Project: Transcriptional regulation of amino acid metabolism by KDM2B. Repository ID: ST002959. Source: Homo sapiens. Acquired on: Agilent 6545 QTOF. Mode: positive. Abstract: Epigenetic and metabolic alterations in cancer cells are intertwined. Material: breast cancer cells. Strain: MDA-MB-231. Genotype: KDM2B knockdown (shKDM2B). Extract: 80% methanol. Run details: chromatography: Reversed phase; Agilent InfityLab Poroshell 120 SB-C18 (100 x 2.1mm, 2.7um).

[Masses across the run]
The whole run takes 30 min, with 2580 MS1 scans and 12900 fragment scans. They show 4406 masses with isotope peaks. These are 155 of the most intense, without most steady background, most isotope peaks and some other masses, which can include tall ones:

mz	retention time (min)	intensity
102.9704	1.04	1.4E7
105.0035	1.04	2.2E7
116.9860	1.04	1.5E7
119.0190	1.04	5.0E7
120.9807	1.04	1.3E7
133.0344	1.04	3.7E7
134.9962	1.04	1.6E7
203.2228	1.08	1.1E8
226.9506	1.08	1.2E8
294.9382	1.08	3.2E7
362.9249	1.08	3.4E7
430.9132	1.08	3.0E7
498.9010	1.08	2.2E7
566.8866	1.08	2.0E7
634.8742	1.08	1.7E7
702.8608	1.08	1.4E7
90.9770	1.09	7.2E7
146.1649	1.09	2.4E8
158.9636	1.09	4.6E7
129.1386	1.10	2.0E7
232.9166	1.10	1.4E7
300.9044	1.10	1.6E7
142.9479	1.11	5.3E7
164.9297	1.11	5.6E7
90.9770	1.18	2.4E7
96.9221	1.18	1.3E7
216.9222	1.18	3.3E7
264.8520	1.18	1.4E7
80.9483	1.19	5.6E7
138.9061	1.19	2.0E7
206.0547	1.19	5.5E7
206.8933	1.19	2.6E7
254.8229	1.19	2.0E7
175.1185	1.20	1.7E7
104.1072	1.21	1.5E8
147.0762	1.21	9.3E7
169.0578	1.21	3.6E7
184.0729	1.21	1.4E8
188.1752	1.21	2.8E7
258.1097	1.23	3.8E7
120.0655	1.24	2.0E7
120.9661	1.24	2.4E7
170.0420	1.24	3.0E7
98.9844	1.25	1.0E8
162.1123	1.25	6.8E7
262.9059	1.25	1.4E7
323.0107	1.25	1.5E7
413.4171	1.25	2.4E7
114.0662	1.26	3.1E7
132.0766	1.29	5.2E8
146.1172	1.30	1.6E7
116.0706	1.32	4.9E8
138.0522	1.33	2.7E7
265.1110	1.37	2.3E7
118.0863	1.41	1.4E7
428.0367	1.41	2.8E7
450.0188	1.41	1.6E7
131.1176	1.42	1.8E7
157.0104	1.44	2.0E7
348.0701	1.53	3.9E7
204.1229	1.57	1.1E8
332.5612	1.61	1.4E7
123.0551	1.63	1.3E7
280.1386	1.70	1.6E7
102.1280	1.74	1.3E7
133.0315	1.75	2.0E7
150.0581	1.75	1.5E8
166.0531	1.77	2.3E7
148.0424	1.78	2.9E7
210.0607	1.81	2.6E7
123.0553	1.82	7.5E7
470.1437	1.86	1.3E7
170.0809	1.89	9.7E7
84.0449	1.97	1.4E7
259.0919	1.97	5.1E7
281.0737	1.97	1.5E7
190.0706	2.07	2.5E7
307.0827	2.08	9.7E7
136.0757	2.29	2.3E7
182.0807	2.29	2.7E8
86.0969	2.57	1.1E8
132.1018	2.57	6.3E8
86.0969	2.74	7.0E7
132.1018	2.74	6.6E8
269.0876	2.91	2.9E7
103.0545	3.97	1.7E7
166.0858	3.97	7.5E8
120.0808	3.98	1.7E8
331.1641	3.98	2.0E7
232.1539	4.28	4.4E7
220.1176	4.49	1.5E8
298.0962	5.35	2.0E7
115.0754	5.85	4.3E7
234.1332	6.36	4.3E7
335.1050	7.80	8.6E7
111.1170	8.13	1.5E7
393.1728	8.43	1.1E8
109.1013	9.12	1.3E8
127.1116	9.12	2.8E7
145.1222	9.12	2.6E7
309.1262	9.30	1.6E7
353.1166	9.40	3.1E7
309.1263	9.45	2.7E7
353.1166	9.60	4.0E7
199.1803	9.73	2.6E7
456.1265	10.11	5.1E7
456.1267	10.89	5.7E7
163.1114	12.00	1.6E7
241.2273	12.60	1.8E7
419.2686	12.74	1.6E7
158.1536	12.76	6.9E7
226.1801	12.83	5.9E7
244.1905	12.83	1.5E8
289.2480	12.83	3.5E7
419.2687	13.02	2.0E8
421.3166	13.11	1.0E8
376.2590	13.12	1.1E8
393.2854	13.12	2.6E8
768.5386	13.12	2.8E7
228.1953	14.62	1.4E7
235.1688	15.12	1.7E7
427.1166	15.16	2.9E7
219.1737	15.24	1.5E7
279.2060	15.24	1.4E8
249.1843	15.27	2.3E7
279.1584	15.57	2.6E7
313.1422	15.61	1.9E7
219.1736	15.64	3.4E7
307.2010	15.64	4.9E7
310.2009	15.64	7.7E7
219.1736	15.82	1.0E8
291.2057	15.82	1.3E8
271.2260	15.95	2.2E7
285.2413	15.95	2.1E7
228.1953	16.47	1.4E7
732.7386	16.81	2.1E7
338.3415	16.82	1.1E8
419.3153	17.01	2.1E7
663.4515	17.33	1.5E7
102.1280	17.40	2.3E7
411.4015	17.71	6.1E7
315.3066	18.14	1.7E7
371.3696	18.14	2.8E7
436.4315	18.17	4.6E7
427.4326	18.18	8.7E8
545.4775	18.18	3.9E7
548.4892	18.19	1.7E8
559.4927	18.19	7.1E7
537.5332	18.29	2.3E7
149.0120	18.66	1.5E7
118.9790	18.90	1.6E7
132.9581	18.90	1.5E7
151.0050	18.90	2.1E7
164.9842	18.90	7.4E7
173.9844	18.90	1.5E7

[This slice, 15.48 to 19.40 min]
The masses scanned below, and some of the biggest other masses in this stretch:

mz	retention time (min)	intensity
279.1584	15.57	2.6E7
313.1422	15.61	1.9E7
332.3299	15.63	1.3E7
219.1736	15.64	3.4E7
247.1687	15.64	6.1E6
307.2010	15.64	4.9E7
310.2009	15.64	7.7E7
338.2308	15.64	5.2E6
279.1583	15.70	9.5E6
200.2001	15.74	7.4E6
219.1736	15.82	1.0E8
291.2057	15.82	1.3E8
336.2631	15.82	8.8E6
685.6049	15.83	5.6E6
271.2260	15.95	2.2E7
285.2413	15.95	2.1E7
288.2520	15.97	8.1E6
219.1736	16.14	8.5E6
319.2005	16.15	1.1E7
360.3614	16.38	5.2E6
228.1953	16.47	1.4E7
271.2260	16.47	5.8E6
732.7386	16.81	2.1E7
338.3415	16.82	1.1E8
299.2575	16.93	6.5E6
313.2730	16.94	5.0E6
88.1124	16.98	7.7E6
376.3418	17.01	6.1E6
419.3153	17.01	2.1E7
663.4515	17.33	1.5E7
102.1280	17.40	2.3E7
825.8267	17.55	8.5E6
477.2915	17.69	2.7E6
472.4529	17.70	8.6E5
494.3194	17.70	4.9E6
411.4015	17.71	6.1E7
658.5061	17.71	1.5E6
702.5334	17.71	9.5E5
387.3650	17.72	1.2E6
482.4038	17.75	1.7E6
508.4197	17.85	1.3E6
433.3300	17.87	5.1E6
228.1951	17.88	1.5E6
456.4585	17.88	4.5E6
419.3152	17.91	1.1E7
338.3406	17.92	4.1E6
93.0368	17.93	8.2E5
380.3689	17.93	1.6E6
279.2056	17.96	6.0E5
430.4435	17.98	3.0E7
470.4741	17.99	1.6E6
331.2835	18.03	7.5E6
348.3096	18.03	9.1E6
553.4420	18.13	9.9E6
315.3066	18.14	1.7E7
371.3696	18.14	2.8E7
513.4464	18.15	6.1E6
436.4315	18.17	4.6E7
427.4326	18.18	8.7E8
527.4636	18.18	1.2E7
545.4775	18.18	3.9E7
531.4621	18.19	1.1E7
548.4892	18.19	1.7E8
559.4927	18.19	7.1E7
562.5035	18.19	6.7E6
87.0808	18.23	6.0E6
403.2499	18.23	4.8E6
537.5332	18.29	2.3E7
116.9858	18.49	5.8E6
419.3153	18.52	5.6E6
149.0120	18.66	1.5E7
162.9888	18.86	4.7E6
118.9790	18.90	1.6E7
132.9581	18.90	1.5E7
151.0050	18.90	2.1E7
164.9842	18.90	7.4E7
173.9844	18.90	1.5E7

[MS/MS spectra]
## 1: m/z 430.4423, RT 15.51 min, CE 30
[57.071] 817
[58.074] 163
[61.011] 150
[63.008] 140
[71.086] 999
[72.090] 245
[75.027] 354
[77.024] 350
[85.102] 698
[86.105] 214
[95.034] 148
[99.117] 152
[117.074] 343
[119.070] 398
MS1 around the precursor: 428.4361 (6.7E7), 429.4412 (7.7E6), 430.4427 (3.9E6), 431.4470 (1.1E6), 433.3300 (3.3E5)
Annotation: Low-mass fragments fit 119.070 C5H11O3+, 99.117 C7H15+, 85.102 C6H13+, 77.024 C2H5O3+, 71.086 C5H11+.

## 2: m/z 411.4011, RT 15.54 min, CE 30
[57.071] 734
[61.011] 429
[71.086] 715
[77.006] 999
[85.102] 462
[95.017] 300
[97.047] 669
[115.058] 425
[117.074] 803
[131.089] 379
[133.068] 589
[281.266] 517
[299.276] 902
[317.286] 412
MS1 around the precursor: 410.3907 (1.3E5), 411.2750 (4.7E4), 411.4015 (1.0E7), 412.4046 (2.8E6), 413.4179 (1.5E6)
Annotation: Low-mass fragments fit 85.102 C6H13+, 71.086 C5H11+.

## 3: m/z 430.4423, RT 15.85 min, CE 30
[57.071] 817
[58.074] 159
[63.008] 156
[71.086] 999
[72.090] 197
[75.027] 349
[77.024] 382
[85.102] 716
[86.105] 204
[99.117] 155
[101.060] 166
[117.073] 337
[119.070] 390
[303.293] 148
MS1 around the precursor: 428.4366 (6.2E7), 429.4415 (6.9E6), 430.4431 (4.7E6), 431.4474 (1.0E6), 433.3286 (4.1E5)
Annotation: Low-mass fragments fit 119.070 C5H11O3+, 101.060 C5H9O2+, 99.117 C7H15+, 85.102 C6H13+, 77.024 C2H5O3+, 71.086 C5H11+.

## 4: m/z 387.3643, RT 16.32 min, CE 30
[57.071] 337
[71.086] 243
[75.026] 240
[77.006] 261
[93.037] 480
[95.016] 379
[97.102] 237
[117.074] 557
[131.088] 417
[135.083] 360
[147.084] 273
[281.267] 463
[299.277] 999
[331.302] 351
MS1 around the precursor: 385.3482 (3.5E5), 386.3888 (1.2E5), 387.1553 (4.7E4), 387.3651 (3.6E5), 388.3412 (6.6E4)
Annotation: Low-mass fragments fit 97.102 C7H13+, 71.086 C5H11+.

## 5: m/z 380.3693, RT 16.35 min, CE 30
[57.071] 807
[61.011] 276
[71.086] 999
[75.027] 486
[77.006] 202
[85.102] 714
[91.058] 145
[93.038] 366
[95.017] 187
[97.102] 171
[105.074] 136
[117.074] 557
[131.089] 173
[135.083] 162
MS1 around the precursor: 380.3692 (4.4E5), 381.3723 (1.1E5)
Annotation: Low-mass fragments fit 97.102 C7H13+, 85.102 C6H13+, 71.086 C5H11+.

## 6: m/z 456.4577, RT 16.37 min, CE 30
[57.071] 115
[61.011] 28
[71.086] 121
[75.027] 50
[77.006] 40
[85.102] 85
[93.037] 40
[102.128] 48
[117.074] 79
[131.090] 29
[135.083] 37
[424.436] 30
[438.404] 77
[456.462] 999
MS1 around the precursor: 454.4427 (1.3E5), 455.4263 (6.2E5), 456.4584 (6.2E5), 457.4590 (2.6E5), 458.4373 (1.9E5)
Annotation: Low-mass fragments fit 102.128 C6H16N+, 85.102 C6H13+, 71.086 C5H11+.

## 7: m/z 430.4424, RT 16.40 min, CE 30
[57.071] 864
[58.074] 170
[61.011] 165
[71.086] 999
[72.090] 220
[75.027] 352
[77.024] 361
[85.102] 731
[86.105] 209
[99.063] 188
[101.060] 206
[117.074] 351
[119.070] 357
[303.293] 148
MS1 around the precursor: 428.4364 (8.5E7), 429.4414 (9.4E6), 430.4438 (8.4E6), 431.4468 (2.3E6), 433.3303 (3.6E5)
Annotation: Low-mass fragments fit 119.070 C5H11O3+, 101.060 C5H9O2+, 85.102 C6H13+, 77.024 C2H5O3+, 71.086 C5H11+.

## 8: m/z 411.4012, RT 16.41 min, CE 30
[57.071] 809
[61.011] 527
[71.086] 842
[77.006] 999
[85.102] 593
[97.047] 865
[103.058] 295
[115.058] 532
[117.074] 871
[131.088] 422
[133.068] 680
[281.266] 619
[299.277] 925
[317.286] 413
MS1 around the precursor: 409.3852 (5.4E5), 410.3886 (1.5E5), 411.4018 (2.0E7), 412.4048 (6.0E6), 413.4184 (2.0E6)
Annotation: Low-mass fragments fit 85.102 C6H13+, 71.086 C5H11+.

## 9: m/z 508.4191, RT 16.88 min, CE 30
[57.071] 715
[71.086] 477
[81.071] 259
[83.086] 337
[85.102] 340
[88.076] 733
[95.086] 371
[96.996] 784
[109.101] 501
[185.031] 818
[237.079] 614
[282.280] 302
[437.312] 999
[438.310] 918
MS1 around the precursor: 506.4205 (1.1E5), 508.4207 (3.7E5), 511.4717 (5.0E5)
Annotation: Low-mass fragments fit 109.101 C8H13+, 95.086 C7H11+, 88.076 C4H10NO+, 85.102 C6H13+, 83.086 C6H11+, 81.071 C6H9+, 71.086 C5H11+.

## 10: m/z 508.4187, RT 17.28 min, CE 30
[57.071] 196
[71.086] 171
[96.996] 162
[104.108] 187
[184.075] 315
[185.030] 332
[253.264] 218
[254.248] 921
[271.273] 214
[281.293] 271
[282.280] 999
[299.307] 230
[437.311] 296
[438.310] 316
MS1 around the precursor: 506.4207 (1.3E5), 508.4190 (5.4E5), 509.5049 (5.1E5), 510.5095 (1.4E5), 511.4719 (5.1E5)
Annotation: Low-mass fragments fit 104.108 C5H14NO+, 71.086 C5H11+.

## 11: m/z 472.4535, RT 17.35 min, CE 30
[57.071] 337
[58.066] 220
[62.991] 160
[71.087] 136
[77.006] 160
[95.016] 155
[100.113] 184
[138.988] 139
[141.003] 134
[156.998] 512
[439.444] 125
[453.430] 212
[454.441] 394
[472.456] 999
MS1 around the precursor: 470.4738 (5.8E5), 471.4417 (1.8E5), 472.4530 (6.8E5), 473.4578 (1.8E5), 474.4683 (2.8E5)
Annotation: Low-mass fragments fit 100.113 C6H14N+.

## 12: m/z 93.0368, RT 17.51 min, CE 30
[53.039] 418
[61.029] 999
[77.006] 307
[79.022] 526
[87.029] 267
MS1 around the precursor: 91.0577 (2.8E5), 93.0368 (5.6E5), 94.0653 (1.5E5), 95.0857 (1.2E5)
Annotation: Best ion formula, uncertain: C3H9OS+. Some main peaks are unassigned, so the spectrum may be mixed.

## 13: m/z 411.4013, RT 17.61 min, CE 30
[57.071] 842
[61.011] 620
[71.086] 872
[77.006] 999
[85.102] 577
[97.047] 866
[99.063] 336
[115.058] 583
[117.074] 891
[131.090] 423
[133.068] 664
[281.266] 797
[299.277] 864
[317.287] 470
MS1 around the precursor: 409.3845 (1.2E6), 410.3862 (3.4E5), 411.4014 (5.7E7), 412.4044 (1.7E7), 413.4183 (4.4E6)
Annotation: Low-mass fragments fit 85.102 C6H13+, 71.086 C5H11+.

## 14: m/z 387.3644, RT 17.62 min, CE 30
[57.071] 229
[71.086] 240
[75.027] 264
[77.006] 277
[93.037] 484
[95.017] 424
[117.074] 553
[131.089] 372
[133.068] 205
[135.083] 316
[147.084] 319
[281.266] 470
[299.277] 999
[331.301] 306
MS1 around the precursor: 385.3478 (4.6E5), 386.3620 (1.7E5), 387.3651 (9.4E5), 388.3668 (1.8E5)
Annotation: Best ion formula, uncertain: C23H48NO3+. The selected precursor is its M+1 isotope peak.

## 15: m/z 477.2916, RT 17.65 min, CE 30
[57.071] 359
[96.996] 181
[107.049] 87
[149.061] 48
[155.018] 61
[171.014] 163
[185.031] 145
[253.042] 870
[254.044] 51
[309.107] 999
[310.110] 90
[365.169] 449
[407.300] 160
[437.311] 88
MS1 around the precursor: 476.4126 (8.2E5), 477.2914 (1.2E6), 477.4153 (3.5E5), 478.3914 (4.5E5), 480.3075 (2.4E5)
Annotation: Best ion formula, uncertain: C28H43FO3P+.

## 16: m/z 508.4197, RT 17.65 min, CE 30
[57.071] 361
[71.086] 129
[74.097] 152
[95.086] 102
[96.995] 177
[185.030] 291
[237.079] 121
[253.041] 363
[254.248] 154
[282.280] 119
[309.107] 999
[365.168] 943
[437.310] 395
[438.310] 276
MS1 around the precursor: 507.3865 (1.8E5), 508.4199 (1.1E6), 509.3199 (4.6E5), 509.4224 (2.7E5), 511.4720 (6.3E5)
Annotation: The ion is C27H58NO7+. This ion alone may not settle the call. Some main peaks are unassigned, so the spectrum may be mixed.

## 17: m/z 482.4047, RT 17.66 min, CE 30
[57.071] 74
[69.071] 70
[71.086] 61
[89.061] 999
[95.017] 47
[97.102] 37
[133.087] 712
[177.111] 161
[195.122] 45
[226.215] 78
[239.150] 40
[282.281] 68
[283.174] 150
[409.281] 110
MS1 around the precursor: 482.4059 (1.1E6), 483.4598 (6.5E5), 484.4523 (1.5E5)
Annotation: Likely formula C25H52O7 ([M+NH4]+, ion C25H56NO7+). Confidence 0.81.
Structure candidates for C25H52O7 [M+NH4]+, most likely first: CCCCCCCCCCCCCOCCOCCOCCOCCOCCOCCO: 0.13 | CCCCCCCCCCCC(C)OCCOCCOCCOCCOCCOCCO (in silico): 0.07 | other: 0.80
Assigned peaks: 57.071: C4H9+ | 69.071: C5H9+ | 71.086: C5H11+ | 239.150: C10H23O6+

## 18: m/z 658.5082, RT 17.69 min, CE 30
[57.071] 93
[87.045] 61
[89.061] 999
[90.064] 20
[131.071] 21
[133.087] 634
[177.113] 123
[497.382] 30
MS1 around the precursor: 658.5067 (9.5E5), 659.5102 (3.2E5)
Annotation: Likely formula C33H68O11 ([M+NH4]+, ion C33H72NO11+). Confidence 0.77. Class: Organooxygen compounds.
Structure candidates for C33H68O11 [M+NH4]+, most likely first: C13-Alcohol-10-ethoxylate, CCCCCCCCCCCCCOCCOCCOCCOCCOCCOCCOCCOCCOCCOCCO: 0.23 | CCCCCCCCCCCC(C)OCCOCCOCCOCCOCCOCCOCCOCCOCCOCCO: 0.20 | CC(C)CCCCCCCCCCOCCOCCOCCOCCOCCOCCOCCOCCOCCOCCO: 0.05 | other: 0.52
Assigned peaks: 57.071: C4H9+ | 87.045: C4H7O2+ | 89.061: C4H9O2+ | 133.087: C6H13O3+ | 177.113: C8H17O4+

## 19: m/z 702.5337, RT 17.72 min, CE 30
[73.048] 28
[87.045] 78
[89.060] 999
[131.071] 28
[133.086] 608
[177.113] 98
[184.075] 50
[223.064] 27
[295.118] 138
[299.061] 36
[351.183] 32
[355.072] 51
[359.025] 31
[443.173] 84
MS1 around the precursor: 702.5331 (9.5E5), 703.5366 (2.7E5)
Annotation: Best ion formula, uncertain: C35H76NO12+. Confidence 0.58.
Structure candidates for C35H72O12 [M+NH4]+, most likely first: CCCCCCCCCCCCCOCCOCCOCCOCCOCCOCCOCCOCCOCCOCCOCCO: 0.41 | other: 0.59
Assigned peaks: 87.045: C4H7O2+ | 89.060: C4H9O2+ | 133.086: C6H13O3+ | 177.113: C8H17O4+ | 295.118: C15H19O6+

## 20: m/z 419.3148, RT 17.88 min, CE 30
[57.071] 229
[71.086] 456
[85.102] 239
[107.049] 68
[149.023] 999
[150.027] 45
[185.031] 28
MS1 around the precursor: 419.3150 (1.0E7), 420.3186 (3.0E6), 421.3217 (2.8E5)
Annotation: C26H43O4+ fits the precursor's mass; [M+H]+ of C26H42O4. Structure not assigned.
Assigned peaks: 57.071: C4H9+ | 71.086: C5H11+ | 85.102: C6H13+ | 107.049: C7H7O+ | 149.023: C8H5O3+

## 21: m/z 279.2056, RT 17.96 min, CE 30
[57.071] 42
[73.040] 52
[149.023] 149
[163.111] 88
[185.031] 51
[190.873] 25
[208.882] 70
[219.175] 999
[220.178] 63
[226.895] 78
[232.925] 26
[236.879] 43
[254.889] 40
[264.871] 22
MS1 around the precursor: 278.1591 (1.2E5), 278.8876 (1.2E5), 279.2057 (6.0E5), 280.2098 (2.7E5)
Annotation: Low-mass fragments fit 73.040 C2H5N2O+.

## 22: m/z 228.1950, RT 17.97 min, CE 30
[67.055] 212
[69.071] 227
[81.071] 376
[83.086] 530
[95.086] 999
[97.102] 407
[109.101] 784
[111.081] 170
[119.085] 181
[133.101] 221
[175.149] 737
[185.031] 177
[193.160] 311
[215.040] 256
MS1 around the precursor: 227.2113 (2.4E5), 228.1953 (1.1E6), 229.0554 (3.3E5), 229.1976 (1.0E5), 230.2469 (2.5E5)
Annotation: The ion is C13H26NO2+. Confidence 1.00. Class: Fatty Acyls.
Assigned peaks: 67.055: C5H7+ | 69.071: C5H9+ | 81.071: C6H9+ | 83.086: C6H11+ | 95.086: C7H11+ | 97.102: C7H13+ | 109.101: C8H13+ | 111.081: C7H11O+ | 119.085: C9H11+ | 133.101: C10H13+ | 175.149: C13H19+ | 193.160: C13H21O+

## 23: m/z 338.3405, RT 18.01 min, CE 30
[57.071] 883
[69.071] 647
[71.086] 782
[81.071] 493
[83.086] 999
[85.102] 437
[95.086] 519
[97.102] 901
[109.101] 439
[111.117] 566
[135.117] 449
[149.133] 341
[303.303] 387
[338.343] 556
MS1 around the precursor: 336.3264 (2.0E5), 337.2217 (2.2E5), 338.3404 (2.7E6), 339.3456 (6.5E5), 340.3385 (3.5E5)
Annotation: FA 22:1 amide, C22H43NO, [M+H]+ (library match). (fatty acid amide).
Assigned peaks: 57.071: C4H9+ | 69.071: C5H9+ | 71.086: C5H11+ | 81.071: C6H9+ | 83.086: C6H11+ | 85.102: C6H13+ | 95.086: C7H11+ | 97.102: C7H13+ | 109.101: C8H13+ | 111.117: C8H15+ | 135.117: C10H15+ | 149.133: C11H17+ | 338.343: precursor

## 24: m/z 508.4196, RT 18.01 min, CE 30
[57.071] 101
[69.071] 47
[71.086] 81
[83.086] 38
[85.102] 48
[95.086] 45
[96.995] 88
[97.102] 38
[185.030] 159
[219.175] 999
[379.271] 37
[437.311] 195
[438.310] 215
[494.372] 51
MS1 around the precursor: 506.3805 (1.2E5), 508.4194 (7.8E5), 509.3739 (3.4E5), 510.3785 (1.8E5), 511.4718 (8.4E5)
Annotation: Best ion formula, uncertain: C27H58NO7+. This ion alone may not settle the call. Confidence 0.60.
Assigned peaks: 57.071: C4H9+ | 69.071: C5H9+ | 71.086: C5H11+ | 85.102: C6H13+ | 95.086: C7H11+ | 219.175: C15H23O+

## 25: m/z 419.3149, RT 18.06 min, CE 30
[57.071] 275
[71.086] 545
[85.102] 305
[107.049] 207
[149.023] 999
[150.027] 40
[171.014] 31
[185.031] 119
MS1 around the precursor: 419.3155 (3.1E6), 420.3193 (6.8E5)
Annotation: Formula only (level 4): C26H42O4, [M+H]+.
Assigned peaks: 57.071: C4H9+ | 71.086: C5H11+ | 85.102: C6H13+ | 107.049: C7H7O+ | 149.023: C8H5O3+

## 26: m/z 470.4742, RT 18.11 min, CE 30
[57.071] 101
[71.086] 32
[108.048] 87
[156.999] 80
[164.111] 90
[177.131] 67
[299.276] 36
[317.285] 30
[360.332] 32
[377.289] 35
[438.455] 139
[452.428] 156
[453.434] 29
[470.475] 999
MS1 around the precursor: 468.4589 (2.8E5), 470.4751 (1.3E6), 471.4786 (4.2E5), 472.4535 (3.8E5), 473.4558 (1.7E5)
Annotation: Low-mass fragments fit 71.086 C5H11+.

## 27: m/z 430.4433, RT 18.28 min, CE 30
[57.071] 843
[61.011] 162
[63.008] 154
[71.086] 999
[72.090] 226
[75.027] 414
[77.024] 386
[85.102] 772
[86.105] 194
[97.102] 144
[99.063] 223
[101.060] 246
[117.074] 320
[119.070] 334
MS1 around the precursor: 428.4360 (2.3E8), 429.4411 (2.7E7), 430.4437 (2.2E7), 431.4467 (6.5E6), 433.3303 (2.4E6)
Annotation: Low-mass fragments fit 119.070 C5H11O3+, 101.060 C5H9O2+, 97.102 C7H13+, 85.102 C6H13+, 77.024 C2H5O3+, 71.086 C5H11+.

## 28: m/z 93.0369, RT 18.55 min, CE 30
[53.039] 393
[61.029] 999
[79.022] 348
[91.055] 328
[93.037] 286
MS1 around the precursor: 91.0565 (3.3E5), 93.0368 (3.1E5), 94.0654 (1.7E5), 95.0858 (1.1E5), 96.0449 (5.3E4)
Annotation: The ion is C3H9OS+. A better scan would help confirm this. Some main peaks are unassigned, so the spectrum may be mixed.

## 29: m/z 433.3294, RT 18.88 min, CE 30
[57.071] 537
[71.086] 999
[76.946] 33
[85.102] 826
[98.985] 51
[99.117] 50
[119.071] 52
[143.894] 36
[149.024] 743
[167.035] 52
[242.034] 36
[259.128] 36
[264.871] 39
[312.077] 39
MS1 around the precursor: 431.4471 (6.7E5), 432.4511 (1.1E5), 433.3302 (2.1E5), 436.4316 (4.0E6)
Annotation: Likely formula C27H44O4 ([M+H]+, ion C27H45O4+). Confidence 0.91. Class: Benzene and substituted derivatives.
Structure candidates for C27H44O4 [M+H]+, most likely first: CC(C)CCCCCCCOC(=O)c1ccccc1C(=O)OCCCCCCC(C)C: 0.14 | 2-O-decyl 1-O-nonyl benzene-1,2-dicarboxylate, CCCCCCCCCCOC(=O)c1ccccc1C(=O)OCCCCCCCCC: 0.09 | other: 0.77
Assigned peaks: 57.071: C4H9+ | 71.086: C5H11+ | 85.102: C6H13+ | 99.117: C7H15+ | 119.071: C5H11O3+ | 149.024: C8H5O3+ | 167.035: C8H7O4+

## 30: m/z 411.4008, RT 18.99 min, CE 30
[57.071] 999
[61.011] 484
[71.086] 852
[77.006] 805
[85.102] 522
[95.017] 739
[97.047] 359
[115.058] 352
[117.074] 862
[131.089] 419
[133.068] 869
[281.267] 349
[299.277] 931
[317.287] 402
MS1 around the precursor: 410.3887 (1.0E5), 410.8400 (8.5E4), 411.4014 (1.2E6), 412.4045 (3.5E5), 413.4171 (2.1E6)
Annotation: Low-mass fragments fit 85.102 C6H13+, 71.086 C5H11+.

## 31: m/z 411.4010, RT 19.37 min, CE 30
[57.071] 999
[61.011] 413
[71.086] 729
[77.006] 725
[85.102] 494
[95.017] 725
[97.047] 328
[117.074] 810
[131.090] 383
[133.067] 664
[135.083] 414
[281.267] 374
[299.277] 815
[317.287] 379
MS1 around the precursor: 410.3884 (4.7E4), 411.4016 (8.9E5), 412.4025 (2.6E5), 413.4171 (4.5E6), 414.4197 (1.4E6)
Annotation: Low-mass fragments fit 85.102 C6H13+, 71.086 C5H11+.

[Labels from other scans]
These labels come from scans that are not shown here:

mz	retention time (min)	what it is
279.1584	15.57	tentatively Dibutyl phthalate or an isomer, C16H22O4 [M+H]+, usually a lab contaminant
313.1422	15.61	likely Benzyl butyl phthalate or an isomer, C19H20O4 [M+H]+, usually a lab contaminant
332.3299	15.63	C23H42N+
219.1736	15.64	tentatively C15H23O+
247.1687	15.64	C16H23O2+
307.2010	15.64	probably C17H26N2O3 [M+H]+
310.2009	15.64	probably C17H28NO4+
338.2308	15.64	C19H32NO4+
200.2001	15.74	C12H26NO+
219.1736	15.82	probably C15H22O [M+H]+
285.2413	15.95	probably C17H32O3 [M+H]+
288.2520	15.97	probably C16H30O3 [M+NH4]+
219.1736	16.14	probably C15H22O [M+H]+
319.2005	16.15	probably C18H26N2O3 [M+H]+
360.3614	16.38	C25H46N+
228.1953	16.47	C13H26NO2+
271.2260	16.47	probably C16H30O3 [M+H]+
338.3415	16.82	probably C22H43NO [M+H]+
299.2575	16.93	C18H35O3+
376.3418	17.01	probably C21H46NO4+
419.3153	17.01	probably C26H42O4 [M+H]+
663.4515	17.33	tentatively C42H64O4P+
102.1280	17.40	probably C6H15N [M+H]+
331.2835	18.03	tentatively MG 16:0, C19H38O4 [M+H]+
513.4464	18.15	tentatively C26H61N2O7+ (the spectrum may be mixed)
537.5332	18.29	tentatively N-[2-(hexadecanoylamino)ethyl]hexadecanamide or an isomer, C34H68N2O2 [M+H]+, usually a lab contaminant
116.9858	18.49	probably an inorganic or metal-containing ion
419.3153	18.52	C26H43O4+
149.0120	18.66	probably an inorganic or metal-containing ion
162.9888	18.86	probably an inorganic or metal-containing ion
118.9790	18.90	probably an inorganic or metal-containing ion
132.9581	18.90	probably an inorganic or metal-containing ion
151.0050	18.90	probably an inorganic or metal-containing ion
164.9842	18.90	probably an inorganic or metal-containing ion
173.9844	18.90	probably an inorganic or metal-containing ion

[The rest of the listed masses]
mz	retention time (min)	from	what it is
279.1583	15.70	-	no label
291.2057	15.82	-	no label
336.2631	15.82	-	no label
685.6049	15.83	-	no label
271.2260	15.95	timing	probably [M+H]+ of the molecule that gives 288.2520 (C16H30O3)
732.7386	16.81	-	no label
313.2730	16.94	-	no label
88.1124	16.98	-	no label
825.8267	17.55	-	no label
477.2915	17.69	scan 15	tentatively C28H43FO3P+
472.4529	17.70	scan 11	no label
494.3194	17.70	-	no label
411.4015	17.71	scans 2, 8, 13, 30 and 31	no label
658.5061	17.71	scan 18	probably C33H68O11 [M+NH4]+
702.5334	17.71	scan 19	tentatively C35H76NO12+
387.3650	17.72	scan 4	no label
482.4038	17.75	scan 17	probably C25H52O7 [M+NH4]+
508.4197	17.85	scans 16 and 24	probably C27H58NO7+ (the spectrum may be mixed)
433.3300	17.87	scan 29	probably C27H44O4 [M+H]+
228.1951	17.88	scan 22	C13H26NO2+
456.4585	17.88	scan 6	no label
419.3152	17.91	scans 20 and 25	probably C26H42O4 [M+H]+
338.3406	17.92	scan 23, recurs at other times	putatively FA 22:1 amide, C22H43NO [M+H]+, usually a lab contaminant (perhaps background, or a peak's tail)
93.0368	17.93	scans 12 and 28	tentatively C3H9OS+ (the spectrum may be mixed)
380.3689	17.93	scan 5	no label
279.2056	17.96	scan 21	no label
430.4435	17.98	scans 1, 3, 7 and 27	no label
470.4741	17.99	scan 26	no label
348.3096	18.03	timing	probably [M+NH4]+ of the molecule that gives 331.2835 (tentatively MG 16:0)
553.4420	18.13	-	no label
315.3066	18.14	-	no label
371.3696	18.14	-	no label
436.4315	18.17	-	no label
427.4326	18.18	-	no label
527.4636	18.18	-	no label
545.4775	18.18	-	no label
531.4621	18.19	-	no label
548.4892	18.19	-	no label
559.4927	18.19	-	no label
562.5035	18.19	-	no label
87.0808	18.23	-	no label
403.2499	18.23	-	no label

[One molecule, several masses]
- At 15.97 min, 2 masses probably come from one molecule, C16H30O3: 288.2520 [M+NH4]+ and 271.2260 [M+H]+.
- At 18.03 min, 2 masses probably come from one molecule, tentatively MG 16:0 (C19H38O4): 331.2835 [M+H]+ and 348.3096 [M+NH4]+.